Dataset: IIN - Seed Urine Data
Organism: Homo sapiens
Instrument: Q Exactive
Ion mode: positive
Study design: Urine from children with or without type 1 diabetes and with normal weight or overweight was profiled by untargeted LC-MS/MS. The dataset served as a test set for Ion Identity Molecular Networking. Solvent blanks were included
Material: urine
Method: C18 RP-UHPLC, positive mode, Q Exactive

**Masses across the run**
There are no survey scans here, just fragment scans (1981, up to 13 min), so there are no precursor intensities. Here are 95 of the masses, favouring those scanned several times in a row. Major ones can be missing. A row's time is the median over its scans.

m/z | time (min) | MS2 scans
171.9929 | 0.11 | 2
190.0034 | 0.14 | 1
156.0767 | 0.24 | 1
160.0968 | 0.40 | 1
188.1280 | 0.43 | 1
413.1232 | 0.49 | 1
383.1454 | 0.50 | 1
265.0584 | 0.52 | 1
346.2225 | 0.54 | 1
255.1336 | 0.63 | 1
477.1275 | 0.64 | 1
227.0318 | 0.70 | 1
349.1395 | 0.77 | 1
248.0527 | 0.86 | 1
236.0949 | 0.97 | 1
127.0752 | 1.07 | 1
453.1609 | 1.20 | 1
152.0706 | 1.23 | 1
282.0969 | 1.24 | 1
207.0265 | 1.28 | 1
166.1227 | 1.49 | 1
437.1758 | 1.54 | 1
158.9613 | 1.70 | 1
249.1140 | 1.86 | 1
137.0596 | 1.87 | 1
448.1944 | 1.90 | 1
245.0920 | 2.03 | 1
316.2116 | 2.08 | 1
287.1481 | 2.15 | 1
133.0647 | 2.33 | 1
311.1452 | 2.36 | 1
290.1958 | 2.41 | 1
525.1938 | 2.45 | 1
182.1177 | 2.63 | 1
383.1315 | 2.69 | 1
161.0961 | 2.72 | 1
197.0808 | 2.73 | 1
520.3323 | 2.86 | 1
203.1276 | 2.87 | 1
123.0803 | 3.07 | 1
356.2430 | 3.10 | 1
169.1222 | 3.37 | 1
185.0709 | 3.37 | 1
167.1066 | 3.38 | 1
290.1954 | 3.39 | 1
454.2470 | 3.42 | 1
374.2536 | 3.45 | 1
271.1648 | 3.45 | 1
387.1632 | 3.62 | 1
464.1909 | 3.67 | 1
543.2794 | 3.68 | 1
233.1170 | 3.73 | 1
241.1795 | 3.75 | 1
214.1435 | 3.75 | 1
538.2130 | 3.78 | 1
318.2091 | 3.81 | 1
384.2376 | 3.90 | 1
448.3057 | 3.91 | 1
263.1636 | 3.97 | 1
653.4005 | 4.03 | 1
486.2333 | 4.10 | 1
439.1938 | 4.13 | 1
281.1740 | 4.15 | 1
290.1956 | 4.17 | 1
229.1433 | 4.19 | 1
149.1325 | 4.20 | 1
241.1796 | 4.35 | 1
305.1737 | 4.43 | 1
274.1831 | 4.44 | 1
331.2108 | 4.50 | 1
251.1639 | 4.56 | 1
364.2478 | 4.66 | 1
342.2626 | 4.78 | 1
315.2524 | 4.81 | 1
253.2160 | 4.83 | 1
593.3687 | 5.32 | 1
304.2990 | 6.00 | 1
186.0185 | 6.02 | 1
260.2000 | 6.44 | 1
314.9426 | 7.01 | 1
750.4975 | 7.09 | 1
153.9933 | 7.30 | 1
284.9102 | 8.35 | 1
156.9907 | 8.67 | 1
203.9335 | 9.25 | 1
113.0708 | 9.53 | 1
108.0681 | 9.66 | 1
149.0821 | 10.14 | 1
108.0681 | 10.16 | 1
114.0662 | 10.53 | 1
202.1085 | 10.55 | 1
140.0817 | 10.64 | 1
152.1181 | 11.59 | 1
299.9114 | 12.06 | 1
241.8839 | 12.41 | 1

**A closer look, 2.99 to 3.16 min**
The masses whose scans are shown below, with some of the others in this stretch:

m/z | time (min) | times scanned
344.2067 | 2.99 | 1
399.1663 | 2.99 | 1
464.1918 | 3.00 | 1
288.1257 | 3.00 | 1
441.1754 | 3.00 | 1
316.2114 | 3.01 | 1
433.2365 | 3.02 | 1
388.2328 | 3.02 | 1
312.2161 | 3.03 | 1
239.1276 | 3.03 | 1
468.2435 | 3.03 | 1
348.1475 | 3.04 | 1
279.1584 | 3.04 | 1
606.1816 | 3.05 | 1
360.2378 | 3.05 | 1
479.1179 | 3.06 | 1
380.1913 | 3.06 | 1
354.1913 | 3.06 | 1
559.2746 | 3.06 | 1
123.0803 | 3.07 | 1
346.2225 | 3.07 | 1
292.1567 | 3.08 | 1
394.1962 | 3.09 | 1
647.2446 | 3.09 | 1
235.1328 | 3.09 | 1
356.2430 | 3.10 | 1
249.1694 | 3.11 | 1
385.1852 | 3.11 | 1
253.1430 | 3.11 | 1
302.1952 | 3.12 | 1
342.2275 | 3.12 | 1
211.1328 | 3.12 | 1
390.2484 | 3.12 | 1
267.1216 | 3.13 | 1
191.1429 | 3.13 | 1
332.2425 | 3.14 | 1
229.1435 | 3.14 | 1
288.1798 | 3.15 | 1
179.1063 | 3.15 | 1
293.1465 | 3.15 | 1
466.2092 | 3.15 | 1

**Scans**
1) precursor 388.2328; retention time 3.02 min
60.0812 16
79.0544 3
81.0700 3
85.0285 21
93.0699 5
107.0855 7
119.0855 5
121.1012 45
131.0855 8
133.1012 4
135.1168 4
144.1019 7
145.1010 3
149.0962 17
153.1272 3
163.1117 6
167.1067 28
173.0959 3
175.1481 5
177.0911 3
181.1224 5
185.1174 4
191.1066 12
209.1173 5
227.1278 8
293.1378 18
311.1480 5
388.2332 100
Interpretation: Composition C19H34NO7+; not identified further. Estimated probability 0.94. Likely class: Fatty Acyls.
Assigned peaks:
  60.0812 = C3H10N+
  79.0544 = C6H7+
  81.0700 = C6H9+
  85.0285 = C4H5O2+
  93.0699 = C7H9+
  107.0855 = C8H11+
  119.0855 = C9H11+
  121.1012 = C9H13+
  131.0855 = C10H11+
  133.1012 = C10H13+
  135.1168 = C10H15+
  144.1019 = C7H14NO2+
  145.1010 = C11H13+
  149.0962 = C10H13O+
  153.1272 = C10H17O+
  163.1117 = C11H15O+
  167.1067 = C10H15O2+
  173.0959 = C12H13O+
  175.1481 = C13H19+
  177.0911 = C11H13O2+
  181.1224 = C11H17O2+
  185.1174 = C10H17O3+
  191.1066 = C12H15O2+
  209.1173 = C12H17O3+
  227.1278 = C12H19O4+
  293.1378 = C16H21O5+
  311.1480 = C16H23O6+
  388.2332 = C19H34NO7+ precursor

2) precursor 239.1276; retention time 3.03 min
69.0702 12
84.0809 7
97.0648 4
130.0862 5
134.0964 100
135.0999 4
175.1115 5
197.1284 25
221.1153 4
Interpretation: Composition C13H19O4+; not identified further. A better scan would help confirm this. Some main peaks are unassigned, so the spectrum may be mixed.

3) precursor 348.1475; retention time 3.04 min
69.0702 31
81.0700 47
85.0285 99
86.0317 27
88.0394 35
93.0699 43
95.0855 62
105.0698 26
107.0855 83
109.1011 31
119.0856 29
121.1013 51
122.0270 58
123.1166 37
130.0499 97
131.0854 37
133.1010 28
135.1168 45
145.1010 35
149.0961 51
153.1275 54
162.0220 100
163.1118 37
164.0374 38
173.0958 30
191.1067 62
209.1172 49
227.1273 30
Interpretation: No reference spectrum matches. Formula candidates: C15H26NO6S+ 0.85. If C15H26NO6S+: fragment formulas: 227.1273 C12H19O4+, 209.1172 C12H17O3+, 191.1067 C12H15O2+, 173.0958 C12H13O+, 164.0374 C5H10NO3S+, 163.1118 C11H15O+, 162.0220 C5H8NO3S+, 153.1275 C10H17O+, 149.0961 C10H13O+, 145.1010 C11H13+, 135.1168 C10H15+, 133.1010 C10H13+, 131.0854 C10H11+, 130.0499 C5H8NO3+, 123.1166 C9H15+, 122.0270 C3H8NO2S+, 121.1013 C9H13+, 119.0856 C9H11+, 109.1011 C8H13+, 107.0855 C8H11+, 105.0698 C8H9+, 95.0855 C7H11+, 93.0699 C7H9+, 88.0394 C3H6NO2+, 85.0285 C4H5O2+, 81.0700 C6H9+, 69.0702 C5H9+.

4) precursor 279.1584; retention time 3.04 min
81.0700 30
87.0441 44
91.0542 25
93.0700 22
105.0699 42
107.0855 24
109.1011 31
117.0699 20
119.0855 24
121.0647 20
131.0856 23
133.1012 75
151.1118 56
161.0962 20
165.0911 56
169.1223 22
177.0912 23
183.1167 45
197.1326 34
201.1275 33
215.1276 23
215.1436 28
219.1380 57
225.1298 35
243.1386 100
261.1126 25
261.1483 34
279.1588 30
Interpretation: Composition C16H23O4+; not identified further. Estimated probability 1.00.
Assigned peaks:
  81.0700 = C6H9+
  87.0441 = C4H7O2+
  91.0542 = C7H7+
  93.0700 = C7H9+
  105.0699 = C8H9+
  107.0855 = C8H11+
  109.1011 = C8H13+
  117.0699 = C9H9+
  119.0855 = C9H11+
  121.0647 = C8H9O+
  131.0856 = C10H11+
  133.1012 = C10H13+
  151.1118 = C10H15O+
  161.0962 = C11H13O+
  165.0911 = C10H13O2+
  169.1223 = C10H17O2+
  177.0912 = C11H13O2+
  183.1167 = C14H15+
  197.1326 = C15H17+
  201.1275 = C14H17O+ loss of C2H6O3
  215.1276 = C11H19O4+ loss of C5H4
  215.1436 = C15H19O+ loss of CH2O2 + H2O
  219.1380 = C14H19O2+ loss of C2H4O2
  243.1386 = C16H19O2+ loss of 2 H2O
  261.1483 = C16H21O3+ loss of H2O
  279.1588 = C16H23O4+ precursor

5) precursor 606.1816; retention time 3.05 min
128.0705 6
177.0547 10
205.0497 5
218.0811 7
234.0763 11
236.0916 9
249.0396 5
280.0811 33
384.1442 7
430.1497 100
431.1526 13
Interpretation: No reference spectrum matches. No formula scored well. Mass differences fit C6H8O6 to 430.1497. By mass alone: 128.0705 C6H10NO2+.

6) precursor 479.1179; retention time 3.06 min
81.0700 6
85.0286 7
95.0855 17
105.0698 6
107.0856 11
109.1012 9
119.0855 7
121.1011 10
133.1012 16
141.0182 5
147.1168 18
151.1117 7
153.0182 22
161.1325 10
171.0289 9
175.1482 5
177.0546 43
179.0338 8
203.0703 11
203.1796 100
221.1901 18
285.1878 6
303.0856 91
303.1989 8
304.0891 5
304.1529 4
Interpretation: Composition C22H23O12+; not identified further. Estimated probability 0.98. Likely class: Flavonoids.
Assigned peaks:
  81.0700 = C6H9+
  85.0286 = C4H5O2+
  95.0855 = C7H11+
  105.0698 = C8H9+
  107.0856 = C8H11+
  109.1012 = C8H13+
  119.0855 = C9H11+
  121.1011 = C9H13+
  133.1012 = C10H13+
  141.0182 = C6H5O4+
  147.1168 = C11H15+
  151.1117 = C10H15O+
  153.0182 = C7H5O4+
  161.1325 = C12H17+
  171.0289 = C7H7O5+
  177.0546 = C10H9O3+
  179.0338 = C9H7O4+
  203.0703 = C12H11O3+
  303.0856 = C16H15O6+

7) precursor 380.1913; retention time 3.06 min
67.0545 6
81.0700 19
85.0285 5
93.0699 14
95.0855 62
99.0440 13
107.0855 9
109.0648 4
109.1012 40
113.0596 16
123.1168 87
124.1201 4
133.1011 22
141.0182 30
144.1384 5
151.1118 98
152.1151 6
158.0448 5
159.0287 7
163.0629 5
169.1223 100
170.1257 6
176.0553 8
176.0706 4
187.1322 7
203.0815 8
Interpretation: Ion C16H30NO9+, likely [M+NH4]+ of C16H26O9; structure open. Estimated probability 0.97.
Assigned peaks:
  67.0545 = C5H7+
  81.0700 = C6H9+
  85.0285 = C4H5O2+
  93.0699 = C7H9+
  95.0855 = C7H11+
  99.0440 = C5H7O2+
  107.0855 = C8H11+
  109.0648 = C7H9O+
  109.1012 = C8H13+
  113.0596 = C6H9O2+
  123.1168 = C9H15+
  133.1011 = C10H13+
  141.0182 = C6H5O4+
  151.1118 = C10H15O+
  158.0448 = C6H8NO4+
  159.0287 = C6H7O5+
  169.1223 = C10H17O2+
  176.0553 = C6H10NO5+
  176.0706 = C10H10NO2+
  187.1322 = C10H19O3+

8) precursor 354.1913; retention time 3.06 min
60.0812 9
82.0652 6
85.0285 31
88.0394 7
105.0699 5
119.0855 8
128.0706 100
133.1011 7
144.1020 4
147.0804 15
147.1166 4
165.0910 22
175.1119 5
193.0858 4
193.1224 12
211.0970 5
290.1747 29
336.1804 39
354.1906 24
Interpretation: Ion C18H28NO6+, likely [M+H]+ of C18H27NO6; structure open. Estimated probability 0.84.
Assigned peaks:
  60.0812 = C3H10N+
  82.0652 = C5H8N+
  85.0285 = C4H5O2+
  88.0394 = C3H6NO2+
  105.0699 = C8H9+
  119.0855 = C9H11+
  128.0706 = C6H10NO2+
  133.1011 = C10H13+
  144.1020 = C7H14NO2+
  147.0804 = C10H11O+
  147.1166 = C11H15+
  165.0910 = C10H13O2+
  175.1119 = C12H15O+
  193.0858 = C11H13O3+
  193.1224 = C12H17O2+
  211.0970 = C11H15O4+
  290.1747 = C17H24NO3+ loss of CH2O2 + H2O
  336.1804 = C18H26NO5+ loss of H2O
  354.1906 = C18H28NO6+ precursor

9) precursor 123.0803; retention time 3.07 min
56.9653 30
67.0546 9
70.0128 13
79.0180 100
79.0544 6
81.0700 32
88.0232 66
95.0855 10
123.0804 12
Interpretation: Ion C8H11O+, likely [M+H]+ of C8H10O; structure open. Estimated probability 0.98.
Assigned peaks:
  67.0546 = C5H7+ loss of C3H4O
  79.0180 = C5H3O+ loss of C3H8
  79.0544 = C6H7+ loss of C2H4O
  81.0700 = C6H9+ loss of C2H2O
  95.0855 = C7H11+ loss of CO
  123.0804 = C8H11O+ precursor

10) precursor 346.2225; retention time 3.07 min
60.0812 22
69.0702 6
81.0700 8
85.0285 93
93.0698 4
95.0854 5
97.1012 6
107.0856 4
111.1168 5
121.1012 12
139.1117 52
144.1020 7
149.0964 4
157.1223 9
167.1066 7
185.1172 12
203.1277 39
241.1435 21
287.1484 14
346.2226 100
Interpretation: Lipid: CAR 10:1;O2 (C17H31NO6, [M+H]+).
Assigned peaks:
  60.0812 = C3H10N+
  69.0702 = C5H9+
  81.0700 = C6H9+
  85.0285 = C4H5O2+
  93.0698 = C7H9+
  95.0854 = C7H11+
  97.1012 = C7H13+
  107.0856 = C8H11+
  111.1168 = C8H15+
  121.1012 = C9H13+
  139.1117 = C9H15O+
  144.1020 = C7H14NO2+
  149.0964 = C10H13O+
  157.1223 = C9H17O2+
  167.1066 = C10H15O2+
  185.1172 = C10H17O3+
  203.1277 = C10H19O4+
  241.1435 = C13H21O4+
  287.1484 = C14H23O6+ loss of C3H9N
  346.2226 = C17H32NO6+ precursor

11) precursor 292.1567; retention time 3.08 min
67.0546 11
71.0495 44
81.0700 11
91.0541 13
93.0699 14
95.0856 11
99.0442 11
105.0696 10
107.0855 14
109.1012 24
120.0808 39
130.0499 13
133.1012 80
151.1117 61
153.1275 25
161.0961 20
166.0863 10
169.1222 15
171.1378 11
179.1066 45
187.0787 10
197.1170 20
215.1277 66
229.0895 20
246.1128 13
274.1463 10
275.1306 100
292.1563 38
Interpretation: Ion formula probably C13H26NO4S+. Estimated probability 0.81.
Assigned peaks:
  67.0546 = C5H7+
  71.0495 = C4H7O+
  81.0700 = C6H9+
  91.0541 = C7H7+
  93.0699 = C7H9+
  95.0856 = C7H11+
  99.0442 = C5H7O2+
  105.0696 = C8H9+
  107.0855 = C8H11+
  109.1012 = C8H13+
  133.1012 = C10H13+
  151.1117 = C10H15O+
  153.1275 = C10H17O+
  161.0961 = C11H13O+
  169.1222 = C10H17O2+
  171.1378 = C10H19O2+
  179.1066 = C11H15O2+
  187.0787 = C9H15O2S+
  197.1170 = C11H17O3+
  215.1277 = C11H19O4+ loss of C2H7NS
  229.0895 = C11H17O3S+
  274.1463 = C13H24NO3S+ loss of H2O
  275.1306 = C13H23O4S+ loss of NH3
  292.1563 = C13H26NO4S+ precursor

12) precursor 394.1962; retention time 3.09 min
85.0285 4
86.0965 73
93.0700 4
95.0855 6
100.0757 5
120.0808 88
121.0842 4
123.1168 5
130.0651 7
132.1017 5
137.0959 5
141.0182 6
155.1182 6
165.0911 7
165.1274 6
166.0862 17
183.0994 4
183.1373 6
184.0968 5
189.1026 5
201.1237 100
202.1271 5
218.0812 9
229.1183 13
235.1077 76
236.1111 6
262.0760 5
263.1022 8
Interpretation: [M+H]+ of C19H27N3O6; a weak lead is Leu-Phe-Asp, CC(C)CC(N)C(=O)NC(Cc1ccccc1)C(=O)NC(CC(=O)O)C(=O)O or something close to it. Estimated probability 0.52.
Assigned peaks:
  85.0285 = C4H5O2+
  86.0965 = C5H12N+
  93.0700 = C7H9+
  95.0855 = C7H11+
  100.0757 = C5H10NO+
  120.0808 = C8H10N+
  123.1168 = C9H15+
  130.0651 = C9H8N+
  132.1017 = C6H14NO2+
  137.0959 = C9H13O+
  141.0182 = C6H5O4+
  155.1182 = C8H15N2O+
  165.0911 = C10H13O2+
  165.1274 = C11H17O+
  166.0862 = C9H12NO2+
  183.1373 = C11H19O2+
  184.0968 = C9H14NO3+
  189.1026 = C11H13N2O+
  201.1237 = C9H17N2O3+
  218.0812 = C12H12NO3+
  229.1183 = C10H17N2O4+
  235.1077 = C12H15N2O3+
  263.1022 = C13H15N2O4+

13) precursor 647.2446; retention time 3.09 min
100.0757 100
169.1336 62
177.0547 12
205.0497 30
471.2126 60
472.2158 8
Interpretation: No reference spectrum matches. Formula candidates: C31H39N2O13+ 0.29. Mass differences fit C6H8O6 to 471.2126. By mass alone: 169.1336 C9H17N2O+, 100.0757 C5H10NO+.

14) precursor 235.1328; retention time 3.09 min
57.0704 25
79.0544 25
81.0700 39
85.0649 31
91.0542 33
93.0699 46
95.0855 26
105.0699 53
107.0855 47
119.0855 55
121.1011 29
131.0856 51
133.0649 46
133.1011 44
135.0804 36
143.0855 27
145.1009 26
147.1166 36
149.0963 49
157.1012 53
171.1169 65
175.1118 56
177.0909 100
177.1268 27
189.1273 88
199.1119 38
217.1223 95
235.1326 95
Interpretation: Level 3: related to the [M+H-2H2O]+ ion of Dihydroartemisinin, CC1CCC2C(C)C(O)OC3OC4(C)CCC1C32OO4, with -CH2 (-14.0157 Da). Ion formula C14H19O3+. The formula is firmer than the structure.
Assigned peaks:
  79.0544 = C6H7+
  81.0700 = C6H9+
  91.0542 = C7H7+
  93.0699 = C7H9+
  95.0855 = C7H11+
  105.0699 = C8H9+
  107.0855 = C8H11+
  119.0855 = C9H11+
  121.1011 = C9H13+
  131.0856 = C10H11+
  133.0649 = C9H9O+
  133.1011 = C10H13+
  135.0804 = C9H11O+
  143.0855 = C11H11+ loss of C3H8O3
  145.1009 = C11H13+ loss of C3H6O3
  147.1166 = C11H15+ loss of C3H4O3
  149.0963 = C10H13O+ loss of C4H6O2
  157.1012 = C12H13+ loss of C2H6O3
  171.1169 = C13H15+ loss of CH2O2 + H2O
  175.1118 = C12H15O+ loss of C2H4O2
  177.0909 = C11H13O2+ loss of C3H6O
  189.1273 = C13H17O+ loss of CH2O2
  199.1119 = C14H15O+ loss of 2 H2O
  217.1223 = C14H17O2+ loss of H2O
  235.1326 = C14H19O3+ precursor

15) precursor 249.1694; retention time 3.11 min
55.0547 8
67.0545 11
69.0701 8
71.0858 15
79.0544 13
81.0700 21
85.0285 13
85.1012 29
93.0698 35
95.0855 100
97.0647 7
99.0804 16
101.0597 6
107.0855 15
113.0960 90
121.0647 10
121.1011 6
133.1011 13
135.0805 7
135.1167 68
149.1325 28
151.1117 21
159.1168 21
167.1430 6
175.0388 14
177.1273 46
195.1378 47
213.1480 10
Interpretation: Ion C12H25O5+, likely [M+H]+ of C12H24O5; structure open. Estimated probability 1.00.
Assigned peaks:
  55.0547 = C4H7+
  67.0545 = C5H7+
  69.0701 = C5H9+
  71.0858 = C5H11+
  79.0544 = C6H7+
  81.0700 = C6H9+
  85.0285 = C4H5O2+
  85.1012 = C6H13+
  93.0698 = C7H9+
  95.0855 = C7H11+
  97.0647 = C6H9O+
  99.0804 = C6H11O+
  101.0597 = C5H9O2+
  107.0855 = C8H11+
  113.0960 = C7H13O+
  121.0647 = C8H9O+
  121.1011 = C9H13+
  133.1011 = C10H13+
  135.0805 = C9H11O+
  135.1167 = C10H15+
  149.1325 = C11H17+
  151.1117 = C10H15O+
  159.1168 = C12H15+
  167.1430 = C11H19O+
  177.1273 = C12H17O+
  195.1378 = C12H19O2+ loss of 3 H2O
  213.1480 = C12H21O3+ loss of 2 H2O

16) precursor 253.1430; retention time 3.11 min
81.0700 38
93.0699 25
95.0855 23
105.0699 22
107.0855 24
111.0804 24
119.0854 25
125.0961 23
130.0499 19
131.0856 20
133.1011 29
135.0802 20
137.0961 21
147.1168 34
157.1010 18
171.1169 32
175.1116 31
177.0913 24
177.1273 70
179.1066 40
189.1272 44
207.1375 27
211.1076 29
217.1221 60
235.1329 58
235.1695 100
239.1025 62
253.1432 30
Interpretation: Composition C14H21O4+; not identified further. Estimated probability 0.99.
Assigned peaks:
  81.0700 = C6H9+
  93.0699 = C7H9+
  95.0855 = C7H11+
  105.0699 = C8H9+
  107.0855 = C8H11+
  111.0804 = C7H11O+
  119.0854 = C9H11+
  125.0961 = C8H13O+
  131.0856 = C10H11+
  133.1011 = C10H13+
  135.0802 = C9H11O+
  137.0961 = C9H13O+
  147.1168 = C11H15+
  157.1010 = C12H13+
  171.1169 = C13H15+
  175.1116 = C12H15O+ loss of C2H6O3
  177.0913 = C11H13O2+ loss of C3H8O2
  177.1273 = C12H17O+ loss of C2H4O3
  179.1066 = C11H15O2+ loss of C3H6O2
  189.1272 = C13H17O+ loss of CH2O2 + H2O
  207.1375 = C13H19O2+ loss of CH2O2
  217.1221 = C14H17O2+ loss of 2 H2O
  235.1329 = C14H19O3+ loss of H2O
  253.1432 = C14H21O4+ precursor

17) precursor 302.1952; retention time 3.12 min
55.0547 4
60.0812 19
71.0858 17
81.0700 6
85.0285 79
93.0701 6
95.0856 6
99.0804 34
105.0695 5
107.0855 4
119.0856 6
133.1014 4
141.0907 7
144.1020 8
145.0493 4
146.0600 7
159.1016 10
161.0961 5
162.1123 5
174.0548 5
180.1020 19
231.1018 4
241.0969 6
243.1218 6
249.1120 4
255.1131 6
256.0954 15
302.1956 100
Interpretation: acylcarnitine; CAR 8:1;O; C15H27NO5; [M+H]+.
Assigned peaks:
  55.0547 = C4H7+
  60.0812 = C3H10N+
  71.0858 = C5H11+
  81.0700 = C6H9+
  85.0285 = C4H5O2+
  93.0701 = C7H9+
  95.0856 = C7H11+
  99.0804 = C6H11O+
  105.0695 = C8H9+
  107.0855 = C8H11+
  119.0856 = C9H11+
  133.1014 = C10H13+
  141.0907 = C8H13O2+
  144.1020 = C7H14NO2+
  145.0493 = C6H9O4+
  146.0600 = C9H8NO+
  159.1016 = C8H15O3+
  161.0961 = C11H13O+
  162.1123 = C7H16NO3+
  243.1218 = C12H19O5+ loss of C3H9N
  302.1956 = C15H28NO5+ precursor

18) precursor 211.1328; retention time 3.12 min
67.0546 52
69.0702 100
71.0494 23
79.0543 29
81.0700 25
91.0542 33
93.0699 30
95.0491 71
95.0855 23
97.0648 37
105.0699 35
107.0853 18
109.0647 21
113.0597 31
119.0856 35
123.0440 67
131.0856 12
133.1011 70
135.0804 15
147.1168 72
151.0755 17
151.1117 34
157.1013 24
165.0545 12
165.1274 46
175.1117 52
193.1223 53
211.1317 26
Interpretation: Composition C12H19O3+; not identified further. Estimated probability 1.00.
Assigned peaks:
  67.0546 = C5H7+
  69.0702 = C5H9+
  71.0494 = C4H7O+
  79.0543 = C6H7+
  81.0700 = C6H9+
  91.0542 = C7H7+
  93.0699 = C7H9+
  95.0491 = C6H7O+
  95.0855 = C7H11+
  97.0648 = C6H9O+
  105.0699 = C8H9+
  107.0853 = C8H11+
  109.0647 = C7H9O+
  113.0597 = C6H9O2+ loss of C6H10O
  119.0856 = C9H11+ loss of C3H8O3
  123.0440 = C7H7O2+ loss of C5H12O
  131.0856 = C10H11+
  133.1011 = C10H13+ loss of C2H6O3
  135.0804 = C9H11O+ loss of C3H8O2
  147.1168 = C11H15+ loss of CH2O2 + H2O
  151.0755 = C9H11O2+ loss of C3H8O
  151.1117 = C10H15O+ loss of C2H4O2
  157.1013 = C12H13+ loss of 3 H2O
  165.1274 = C11H17O+ loss of CH2O2
  175.1117 = C12H15O+ loss of 2 H2O
  193.1223 = C12H17O2+ loss of H2O
  211.1317 = C12H19O3+ precursor

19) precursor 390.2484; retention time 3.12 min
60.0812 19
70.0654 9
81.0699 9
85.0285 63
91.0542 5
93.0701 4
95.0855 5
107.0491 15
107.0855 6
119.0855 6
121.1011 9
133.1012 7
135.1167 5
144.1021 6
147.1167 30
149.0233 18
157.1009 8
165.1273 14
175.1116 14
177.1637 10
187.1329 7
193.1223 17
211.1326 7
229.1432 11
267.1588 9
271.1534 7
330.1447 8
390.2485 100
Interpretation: Ion C19H36NO7+, likely [M+H]+ of C19H35NO7; structure open. Estimated probability 0.96.
Assigned peaks:
  60.0812 = C3H10N+
  70.0654 = C4H8N+
  81.0699 = C6H9+
  85.0285 = C4H5O2+
  91.0542 = C7H7+
  93.0701 = C7H9+
  95.0855 = C7H11+
  107.0491 = C7H7O+
  107.0855 = C8H11+
  119.0855 = C9H11+
  121.1011 = C9H13+
  133.1012 = C10H13+
  135.1167 = C10H15+
  144.1021 = C7H14NO2+
  147.1167 = C11H15+
  149.0233 = C8H5O3+
  157.1009 = C12H13+
  165.1273 = C11H17O+
  175.1116 = C12H15O+
  177.1637 = C13H21+
  187.1329 = C10H19O3+
  193.1223 = C12H17O2+
  211.1326 = C12H19O3+
  229.1432 = C12H21O4+
  271.1534 = C14H23O5+
  390.2485 = C19H36NO7+ precursor

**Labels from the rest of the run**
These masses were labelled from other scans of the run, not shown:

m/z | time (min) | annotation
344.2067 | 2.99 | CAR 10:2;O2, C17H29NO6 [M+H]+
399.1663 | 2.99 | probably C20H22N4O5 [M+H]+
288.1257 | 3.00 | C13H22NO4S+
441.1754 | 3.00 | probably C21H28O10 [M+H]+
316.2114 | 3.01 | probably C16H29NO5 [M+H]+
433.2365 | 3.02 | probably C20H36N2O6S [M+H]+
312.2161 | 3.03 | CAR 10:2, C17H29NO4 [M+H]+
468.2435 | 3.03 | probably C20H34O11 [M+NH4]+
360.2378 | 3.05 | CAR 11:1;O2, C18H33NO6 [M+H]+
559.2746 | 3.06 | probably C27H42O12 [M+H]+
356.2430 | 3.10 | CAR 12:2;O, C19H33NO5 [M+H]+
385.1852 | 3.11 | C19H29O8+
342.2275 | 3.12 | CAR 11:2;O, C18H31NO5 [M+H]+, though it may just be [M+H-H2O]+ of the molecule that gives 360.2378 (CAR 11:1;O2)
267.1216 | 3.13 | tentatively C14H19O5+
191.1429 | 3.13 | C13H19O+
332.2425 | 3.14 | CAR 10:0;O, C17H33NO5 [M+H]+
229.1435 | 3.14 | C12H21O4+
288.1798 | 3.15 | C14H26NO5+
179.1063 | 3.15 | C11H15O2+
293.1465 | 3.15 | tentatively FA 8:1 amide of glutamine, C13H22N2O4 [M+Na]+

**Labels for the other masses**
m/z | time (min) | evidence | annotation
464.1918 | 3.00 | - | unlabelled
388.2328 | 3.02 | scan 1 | C19H34NO7+
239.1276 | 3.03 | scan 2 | probably C13H19O4+ (the spectrum may be mixed)
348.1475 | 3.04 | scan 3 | unlabelled
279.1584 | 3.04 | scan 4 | C16H23O4+
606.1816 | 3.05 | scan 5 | unlabelled
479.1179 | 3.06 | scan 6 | C22H23O12+
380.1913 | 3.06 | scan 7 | probably C16H26O9 [M+NH4]+
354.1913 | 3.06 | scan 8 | probably C18H27NO6 [M+H]+
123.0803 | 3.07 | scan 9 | probably C8H10O [M+H]+
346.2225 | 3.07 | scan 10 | CAR 10:1;O2, C17H31NO6 [M+H]+
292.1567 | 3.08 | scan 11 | tentatively C13H26NO4S+
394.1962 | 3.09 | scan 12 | tentatively Leu-Phe-Asp or an isomer, C19H27N3O6 [M+H]+
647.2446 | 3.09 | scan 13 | unlabelled
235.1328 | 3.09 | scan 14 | C14H19O3+
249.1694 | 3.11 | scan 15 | probably C12H24O5 [M+H]+
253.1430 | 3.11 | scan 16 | C14H21O4+
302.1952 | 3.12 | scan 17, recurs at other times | CAR 8:1;O, C15H27NO5 [M+H]+ (perhaps background, or a peak's tail)
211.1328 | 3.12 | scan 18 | C12H19O3+
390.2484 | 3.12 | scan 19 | probably C19H35NO7 [M+H]+
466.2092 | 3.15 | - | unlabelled